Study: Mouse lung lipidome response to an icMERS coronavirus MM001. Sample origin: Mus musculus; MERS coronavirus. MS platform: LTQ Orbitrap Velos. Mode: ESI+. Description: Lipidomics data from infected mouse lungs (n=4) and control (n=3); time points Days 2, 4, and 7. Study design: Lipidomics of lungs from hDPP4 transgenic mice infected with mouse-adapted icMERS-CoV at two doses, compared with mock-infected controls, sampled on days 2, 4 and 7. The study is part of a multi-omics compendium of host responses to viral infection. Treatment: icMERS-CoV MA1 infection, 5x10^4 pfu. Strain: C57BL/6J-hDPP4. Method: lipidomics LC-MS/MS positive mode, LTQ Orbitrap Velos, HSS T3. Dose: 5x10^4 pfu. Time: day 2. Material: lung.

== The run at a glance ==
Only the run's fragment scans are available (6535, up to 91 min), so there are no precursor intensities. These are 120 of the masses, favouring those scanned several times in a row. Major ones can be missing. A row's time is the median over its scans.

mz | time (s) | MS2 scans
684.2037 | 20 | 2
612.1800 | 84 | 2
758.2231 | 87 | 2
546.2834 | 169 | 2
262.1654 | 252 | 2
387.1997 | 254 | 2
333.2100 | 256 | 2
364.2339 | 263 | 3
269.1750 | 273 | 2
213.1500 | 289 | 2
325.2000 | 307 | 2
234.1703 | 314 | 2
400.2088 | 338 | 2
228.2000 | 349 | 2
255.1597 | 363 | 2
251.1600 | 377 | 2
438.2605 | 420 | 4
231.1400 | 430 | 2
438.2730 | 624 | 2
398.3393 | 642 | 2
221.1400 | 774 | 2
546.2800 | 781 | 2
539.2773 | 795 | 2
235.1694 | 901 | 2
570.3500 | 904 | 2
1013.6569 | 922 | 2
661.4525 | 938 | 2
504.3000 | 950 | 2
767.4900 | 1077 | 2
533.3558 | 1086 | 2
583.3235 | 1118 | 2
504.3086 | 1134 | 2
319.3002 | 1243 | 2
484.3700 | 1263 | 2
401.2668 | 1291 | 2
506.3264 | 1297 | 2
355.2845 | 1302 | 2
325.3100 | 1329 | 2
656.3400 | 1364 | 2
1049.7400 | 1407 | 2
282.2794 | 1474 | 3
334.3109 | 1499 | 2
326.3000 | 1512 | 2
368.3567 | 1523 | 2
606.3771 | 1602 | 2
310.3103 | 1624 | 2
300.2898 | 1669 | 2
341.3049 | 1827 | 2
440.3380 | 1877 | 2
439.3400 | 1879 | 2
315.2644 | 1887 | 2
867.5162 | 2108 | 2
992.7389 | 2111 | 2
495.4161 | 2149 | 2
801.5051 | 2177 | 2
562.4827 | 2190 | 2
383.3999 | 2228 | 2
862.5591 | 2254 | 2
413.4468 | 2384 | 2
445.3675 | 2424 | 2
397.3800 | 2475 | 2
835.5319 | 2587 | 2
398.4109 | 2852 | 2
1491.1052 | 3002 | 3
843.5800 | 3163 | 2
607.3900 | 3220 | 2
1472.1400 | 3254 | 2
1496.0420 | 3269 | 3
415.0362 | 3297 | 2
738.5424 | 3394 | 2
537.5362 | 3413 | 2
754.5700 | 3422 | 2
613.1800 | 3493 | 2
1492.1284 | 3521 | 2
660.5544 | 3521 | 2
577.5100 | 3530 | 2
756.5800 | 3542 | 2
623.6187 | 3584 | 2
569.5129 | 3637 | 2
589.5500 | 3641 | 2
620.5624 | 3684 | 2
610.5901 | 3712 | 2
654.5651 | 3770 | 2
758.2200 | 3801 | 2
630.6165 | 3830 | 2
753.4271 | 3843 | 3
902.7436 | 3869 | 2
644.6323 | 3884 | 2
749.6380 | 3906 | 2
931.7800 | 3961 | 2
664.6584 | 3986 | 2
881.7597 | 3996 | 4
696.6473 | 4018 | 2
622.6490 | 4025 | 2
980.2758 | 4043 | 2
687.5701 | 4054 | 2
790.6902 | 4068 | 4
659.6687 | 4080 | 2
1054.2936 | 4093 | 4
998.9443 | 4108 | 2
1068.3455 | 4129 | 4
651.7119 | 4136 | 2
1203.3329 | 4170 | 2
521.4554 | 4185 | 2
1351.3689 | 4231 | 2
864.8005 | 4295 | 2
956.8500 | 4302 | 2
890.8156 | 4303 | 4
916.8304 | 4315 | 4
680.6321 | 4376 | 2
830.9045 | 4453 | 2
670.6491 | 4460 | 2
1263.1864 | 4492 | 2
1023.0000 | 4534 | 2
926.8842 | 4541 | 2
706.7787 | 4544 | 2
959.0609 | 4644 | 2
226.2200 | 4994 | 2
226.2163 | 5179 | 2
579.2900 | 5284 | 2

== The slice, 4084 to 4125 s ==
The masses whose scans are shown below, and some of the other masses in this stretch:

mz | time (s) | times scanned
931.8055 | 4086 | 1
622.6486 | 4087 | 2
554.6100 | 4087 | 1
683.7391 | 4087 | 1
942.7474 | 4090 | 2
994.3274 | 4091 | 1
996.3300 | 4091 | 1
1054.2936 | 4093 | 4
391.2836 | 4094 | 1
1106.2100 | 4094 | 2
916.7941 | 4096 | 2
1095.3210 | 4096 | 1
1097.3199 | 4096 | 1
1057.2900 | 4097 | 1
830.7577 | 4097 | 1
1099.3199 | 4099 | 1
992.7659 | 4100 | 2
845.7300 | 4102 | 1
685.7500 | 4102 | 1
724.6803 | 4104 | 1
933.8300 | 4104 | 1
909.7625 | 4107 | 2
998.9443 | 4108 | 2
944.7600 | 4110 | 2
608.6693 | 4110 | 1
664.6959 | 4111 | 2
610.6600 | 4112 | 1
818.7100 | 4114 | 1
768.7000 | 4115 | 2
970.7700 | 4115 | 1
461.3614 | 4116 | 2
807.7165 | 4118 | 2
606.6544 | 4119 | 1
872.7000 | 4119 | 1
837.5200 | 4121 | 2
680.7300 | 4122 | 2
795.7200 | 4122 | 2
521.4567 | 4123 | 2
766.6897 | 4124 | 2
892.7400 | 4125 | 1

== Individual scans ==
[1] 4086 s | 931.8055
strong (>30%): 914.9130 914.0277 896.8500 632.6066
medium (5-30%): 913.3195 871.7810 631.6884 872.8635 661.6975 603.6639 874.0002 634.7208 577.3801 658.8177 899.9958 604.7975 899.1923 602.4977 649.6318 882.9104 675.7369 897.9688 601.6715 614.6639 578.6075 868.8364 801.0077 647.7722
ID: Composition C57H107N2O7+; not identified further. Another ion of the same compound would help confirm this.

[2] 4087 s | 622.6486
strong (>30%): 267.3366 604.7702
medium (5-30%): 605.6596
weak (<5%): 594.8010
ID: Ion formula probably C41H84NO2+. A better scan would help confirm this. Much of the strong signal is not assigned to this ion.

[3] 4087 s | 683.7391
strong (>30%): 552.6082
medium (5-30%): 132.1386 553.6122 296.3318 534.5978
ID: Likely inorganic or metal-containing ion.

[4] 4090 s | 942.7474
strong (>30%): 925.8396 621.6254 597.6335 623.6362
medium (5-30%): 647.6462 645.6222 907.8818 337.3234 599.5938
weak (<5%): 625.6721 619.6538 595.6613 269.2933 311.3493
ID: Composition C61H100NO6+; not identified further. Class: Glycerolipids. A better scan would help confirm this.
Peak assignments:
  597.6335 = C43H81+
  599.5938 = C38H79O4+
  623.6362 = C41H83O3+
  645.6222 = C43H81O3+
  647.6462 = C47H83+

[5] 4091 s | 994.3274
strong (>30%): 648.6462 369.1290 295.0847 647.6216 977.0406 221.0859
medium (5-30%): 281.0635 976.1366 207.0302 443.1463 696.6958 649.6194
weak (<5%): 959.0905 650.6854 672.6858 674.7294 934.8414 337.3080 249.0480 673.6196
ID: Likely siloxane background ion. A better scan would help confirm this.

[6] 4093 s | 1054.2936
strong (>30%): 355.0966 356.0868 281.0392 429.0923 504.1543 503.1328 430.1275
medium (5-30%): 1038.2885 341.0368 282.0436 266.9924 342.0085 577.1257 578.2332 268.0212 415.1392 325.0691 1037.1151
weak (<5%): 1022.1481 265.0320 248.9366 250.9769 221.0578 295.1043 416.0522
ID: Likely siloxane background ion. A better scan would help confirm this.

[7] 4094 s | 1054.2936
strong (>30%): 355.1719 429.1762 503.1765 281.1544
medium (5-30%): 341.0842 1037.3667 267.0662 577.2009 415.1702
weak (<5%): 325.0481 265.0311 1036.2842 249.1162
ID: Likely siloxane background ion. A better scan would help confirm this.

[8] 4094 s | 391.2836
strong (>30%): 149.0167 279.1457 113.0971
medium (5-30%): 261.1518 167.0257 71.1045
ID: Ion formula probably C24H39O4+. A better scan would help confirm this. Much of the strong signal is not assigned to this ion.

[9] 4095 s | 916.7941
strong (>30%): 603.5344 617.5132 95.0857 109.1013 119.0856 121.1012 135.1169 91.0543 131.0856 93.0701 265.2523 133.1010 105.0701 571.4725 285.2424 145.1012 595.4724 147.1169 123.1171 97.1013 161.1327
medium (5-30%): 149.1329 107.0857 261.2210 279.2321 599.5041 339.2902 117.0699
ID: Ion formula probably C57H106NO7+.
Peak assignments:
  91.0543 = C7H7+
  93.0701 = C7H9+
  95.0857 = C7H11+
  97.1013 = C7H13+
  105.0701 = C8H9+
  107.0857 = C8H11+
  109.1013 = C8H13+
  117.0699 = C9H9+
  119.0856 = C9H11+
  121.1012 = C9H13+
  123.1171 = C9H15+
  131.0856 = C10H11+
  133.1010 = C10H13+
  135.1169 = C10H15+
  145.1012 = C11H13+
  147.1169 = C11H15+
  149.1329 = C11H17+
  161.1327 = C12H17+
  261.2210 = C18H29O+
  265.2523 = C18H33O+
  279.2321 = C18H31O2+
  285.2424 = C17H33O3+
  339.2902 = C21H39O3+
  571.4725 = C37H63O4+
  599.5041 = C39H67O4+
  603.5344 = C39H71O4+
  617.5132 = C39H69O5+

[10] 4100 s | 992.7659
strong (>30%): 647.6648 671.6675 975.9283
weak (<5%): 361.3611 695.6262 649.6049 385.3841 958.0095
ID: Composition C65H102NO6+; not identified further. A better scan would help confirm this.

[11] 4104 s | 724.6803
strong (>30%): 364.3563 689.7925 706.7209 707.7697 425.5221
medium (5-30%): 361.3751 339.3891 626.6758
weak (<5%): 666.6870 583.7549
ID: Ion formula probably C45H90NO5+. Much of the strong signal is not assigned to this ion.

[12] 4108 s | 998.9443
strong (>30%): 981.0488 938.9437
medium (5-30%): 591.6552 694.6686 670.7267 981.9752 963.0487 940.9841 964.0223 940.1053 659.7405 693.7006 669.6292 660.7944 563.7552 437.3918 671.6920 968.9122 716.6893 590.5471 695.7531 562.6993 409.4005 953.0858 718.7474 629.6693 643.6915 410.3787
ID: Ion formula probably C65H124NO5+. A better scan would help confirm this.

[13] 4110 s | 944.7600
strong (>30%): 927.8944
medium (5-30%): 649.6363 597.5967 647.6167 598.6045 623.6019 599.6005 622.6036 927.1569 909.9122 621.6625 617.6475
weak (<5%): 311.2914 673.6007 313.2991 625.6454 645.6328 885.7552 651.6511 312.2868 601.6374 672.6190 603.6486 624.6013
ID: Composition C61H102NO6+; not identified further. Class: Glycerolipids. A better scan would help confirm this.
Peak assignments:
  597.5967 = C42H77O+
  623.6019 = C40H79O4+
  625.6454 = C41H85O3+
  645.6328 = C47H81+
  647.6167 = C46H79O+

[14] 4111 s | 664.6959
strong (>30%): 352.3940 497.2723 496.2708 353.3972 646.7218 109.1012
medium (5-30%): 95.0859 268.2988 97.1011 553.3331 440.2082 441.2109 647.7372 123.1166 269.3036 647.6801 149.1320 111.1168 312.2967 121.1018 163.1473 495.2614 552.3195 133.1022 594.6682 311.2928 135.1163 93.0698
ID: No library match. Formula: undetermined. Low-mass fragments fit 133.1022 C10H13+, 121.1018 C9H13+, 111.1168 C8H15+, 109.1012 C8H13+, 97.1011 C7H13+, 95.0859 C7H11+, 93.0698 C7H9+.

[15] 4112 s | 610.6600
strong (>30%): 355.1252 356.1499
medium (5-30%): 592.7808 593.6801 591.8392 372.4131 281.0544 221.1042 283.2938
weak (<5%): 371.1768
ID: Likely siloxane background ion. A better scan would help confirm this.

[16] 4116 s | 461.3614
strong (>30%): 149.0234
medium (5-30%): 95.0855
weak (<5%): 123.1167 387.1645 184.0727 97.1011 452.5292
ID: C29H49O4+; most likely C29H48O4 as [M+H]+. No structure assigned. Class: Benzene and substituted derivatives.
Peak assignments:
  95.0855 = C7H11+
  123.1167 = C9H15+
  149.0234 = C8H5O3+
Structure candidates for C29H48O4 [M+H]+, most likely first:
  0.19 1-O-decyl 2-O-undecyl benzene-1,2-dicarboxylate, CCCCCCCCCCCOC(=O)c1ccccc1C(=O)OCCCCCCCCCC
  0.07 2-henicosoxycarbonylbenzoic acid, CCCCCCCCCCCCCCCCCCCCCOC(=O)c1ccccc1C(=O)O
  0.03 1-O-decyl 2-O-(9-methyldecyl) benzene-1,2-dicarboxylate, CCCCCCCCCCOC(=O)c1ccccc1C(=O)OCCCCCCCCC(C)C
  0.71 not listed

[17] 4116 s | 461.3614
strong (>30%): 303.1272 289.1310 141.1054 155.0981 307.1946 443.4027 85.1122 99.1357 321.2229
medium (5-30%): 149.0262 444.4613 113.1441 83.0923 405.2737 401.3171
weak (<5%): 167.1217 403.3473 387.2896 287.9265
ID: Composition C29H49O4+; not identified further. A better scan would help confirm this. Much of the strong signal is not assigned to this ion.

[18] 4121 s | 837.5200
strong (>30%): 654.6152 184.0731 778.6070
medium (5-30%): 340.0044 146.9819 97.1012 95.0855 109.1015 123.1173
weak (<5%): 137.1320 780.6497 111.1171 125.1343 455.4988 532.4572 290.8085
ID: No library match. Formula: undetermined. Low-mass fragments fit 123.1173 C9H15+, 109.1015 C8H13+, 97.1012 C7H13+, 95.0855 C7H11+.

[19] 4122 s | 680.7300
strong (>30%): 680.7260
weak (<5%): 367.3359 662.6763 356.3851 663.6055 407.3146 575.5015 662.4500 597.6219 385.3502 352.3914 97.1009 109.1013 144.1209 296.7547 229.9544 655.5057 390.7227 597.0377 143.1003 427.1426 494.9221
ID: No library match. Formula: undetermined. Low-mass fragments fit 109.1013 C8H13+, 97.1009 C7H13+.

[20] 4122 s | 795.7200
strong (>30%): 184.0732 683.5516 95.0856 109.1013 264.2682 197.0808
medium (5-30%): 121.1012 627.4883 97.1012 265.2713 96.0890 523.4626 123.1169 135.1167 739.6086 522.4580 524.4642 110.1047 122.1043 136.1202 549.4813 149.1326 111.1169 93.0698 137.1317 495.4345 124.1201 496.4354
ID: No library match. Formula: undetermined. Low-mass fragments fit 149.1326 C11H17+, 135.1167 C10H15+, 123.1169 C9H15+, 121.1012 C9H13+, 111.1169 C8H15+, 109.1013 C8H13+, 97.1012 C7H13+, 95.0856 C7H11+, 93.0698 C7H9+.

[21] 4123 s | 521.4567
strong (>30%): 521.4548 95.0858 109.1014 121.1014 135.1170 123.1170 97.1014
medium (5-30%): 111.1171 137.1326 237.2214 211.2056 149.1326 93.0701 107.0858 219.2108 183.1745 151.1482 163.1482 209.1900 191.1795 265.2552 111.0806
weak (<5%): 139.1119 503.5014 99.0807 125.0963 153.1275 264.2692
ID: Composition C33H61O4+; not identified further. Class: Glycerolipids.
Peak assignments:
  93.0701 = C7H9+
  95.0858 = C7H11+
  97.1014 = C7H13+
  99.0807 = C6H11O+
  107.0858 = C8H11+
  109.1014 = C8H13+
  111.0806 = C7H11O+
  111.1171 = C8H15+
  121.1014 = C9H13+
  123.1170 = C9H15+
  125.0963 = C8H13O+
  135.1170 = C10H15+
  137.1326 = C10H17+
  139.1119 = C9H15O+
  149.1326 = C11H17+
  151.1482 = C11H19+
  163.1482 = C12H19+
  183.1745 = C12H23O+
  191.1795 = C14H23+
  209.1900 = C14H25O+
  211.2056 = C14H27O+
  219.2108 = C16H27+
  237.2214 = C16H29O+
  521.4548 = precursor

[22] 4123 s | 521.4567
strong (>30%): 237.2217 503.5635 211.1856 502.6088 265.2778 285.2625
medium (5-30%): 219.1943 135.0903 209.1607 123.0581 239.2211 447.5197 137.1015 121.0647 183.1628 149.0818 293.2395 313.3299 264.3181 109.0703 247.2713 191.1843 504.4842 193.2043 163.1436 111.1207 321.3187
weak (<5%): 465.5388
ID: Ion formula probably C33H61O4+.

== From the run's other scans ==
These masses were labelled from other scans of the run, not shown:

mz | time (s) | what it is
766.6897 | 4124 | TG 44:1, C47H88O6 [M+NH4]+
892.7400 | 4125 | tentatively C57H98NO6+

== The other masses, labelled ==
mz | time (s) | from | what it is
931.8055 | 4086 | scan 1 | probably C57H107N2O7+
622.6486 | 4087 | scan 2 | tentatively C41H84NO2+ (the spectrum may be mixed)
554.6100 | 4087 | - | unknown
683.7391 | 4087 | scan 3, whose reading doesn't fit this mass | unknown
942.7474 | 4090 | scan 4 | probably C61H100NO6+
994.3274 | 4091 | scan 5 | probably a siloxane background ion
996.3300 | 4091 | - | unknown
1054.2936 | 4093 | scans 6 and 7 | probably a siloxane background ion
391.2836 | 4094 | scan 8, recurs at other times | tentatively C24H39O4+ (the spectrum may be mixed) (perhaps background, or a peak's tail)
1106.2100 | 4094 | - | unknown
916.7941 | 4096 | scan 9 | tentatively C57H106NO7+
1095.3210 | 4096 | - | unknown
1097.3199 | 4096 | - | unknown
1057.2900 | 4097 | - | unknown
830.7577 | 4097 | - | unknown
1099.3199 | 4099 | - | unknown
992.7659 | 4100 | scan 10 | probably C65H102NO6+
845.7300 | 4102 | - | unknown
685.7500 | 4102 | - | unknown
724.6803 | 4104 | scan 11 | tentatively C45H90NO5+ (the spectrum may be mixed)
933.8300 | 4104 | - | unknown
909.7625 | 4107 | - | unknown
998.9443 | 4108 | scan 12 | tentatively C65H124NO5+
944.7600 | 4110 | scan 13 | probably C61H102NO6+
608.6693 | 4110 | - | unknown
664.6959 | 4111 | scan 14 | unknown
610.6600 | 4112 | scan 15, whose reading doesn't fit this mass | unknown
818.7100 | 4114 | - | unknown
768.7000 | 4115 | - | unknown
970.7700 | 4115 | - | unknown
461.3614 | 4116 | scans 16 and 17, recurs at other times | probably C29H48O4 [M+H]+ (perhaps background, or a peak's tail)
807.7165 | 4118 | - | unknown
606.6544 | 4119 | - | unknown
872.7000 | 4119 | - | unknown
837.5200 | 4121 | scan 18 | unknown
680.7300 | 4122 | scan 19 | unknown
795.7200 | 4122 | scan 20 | unknown
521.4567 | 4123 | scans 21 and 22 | C33H61O4+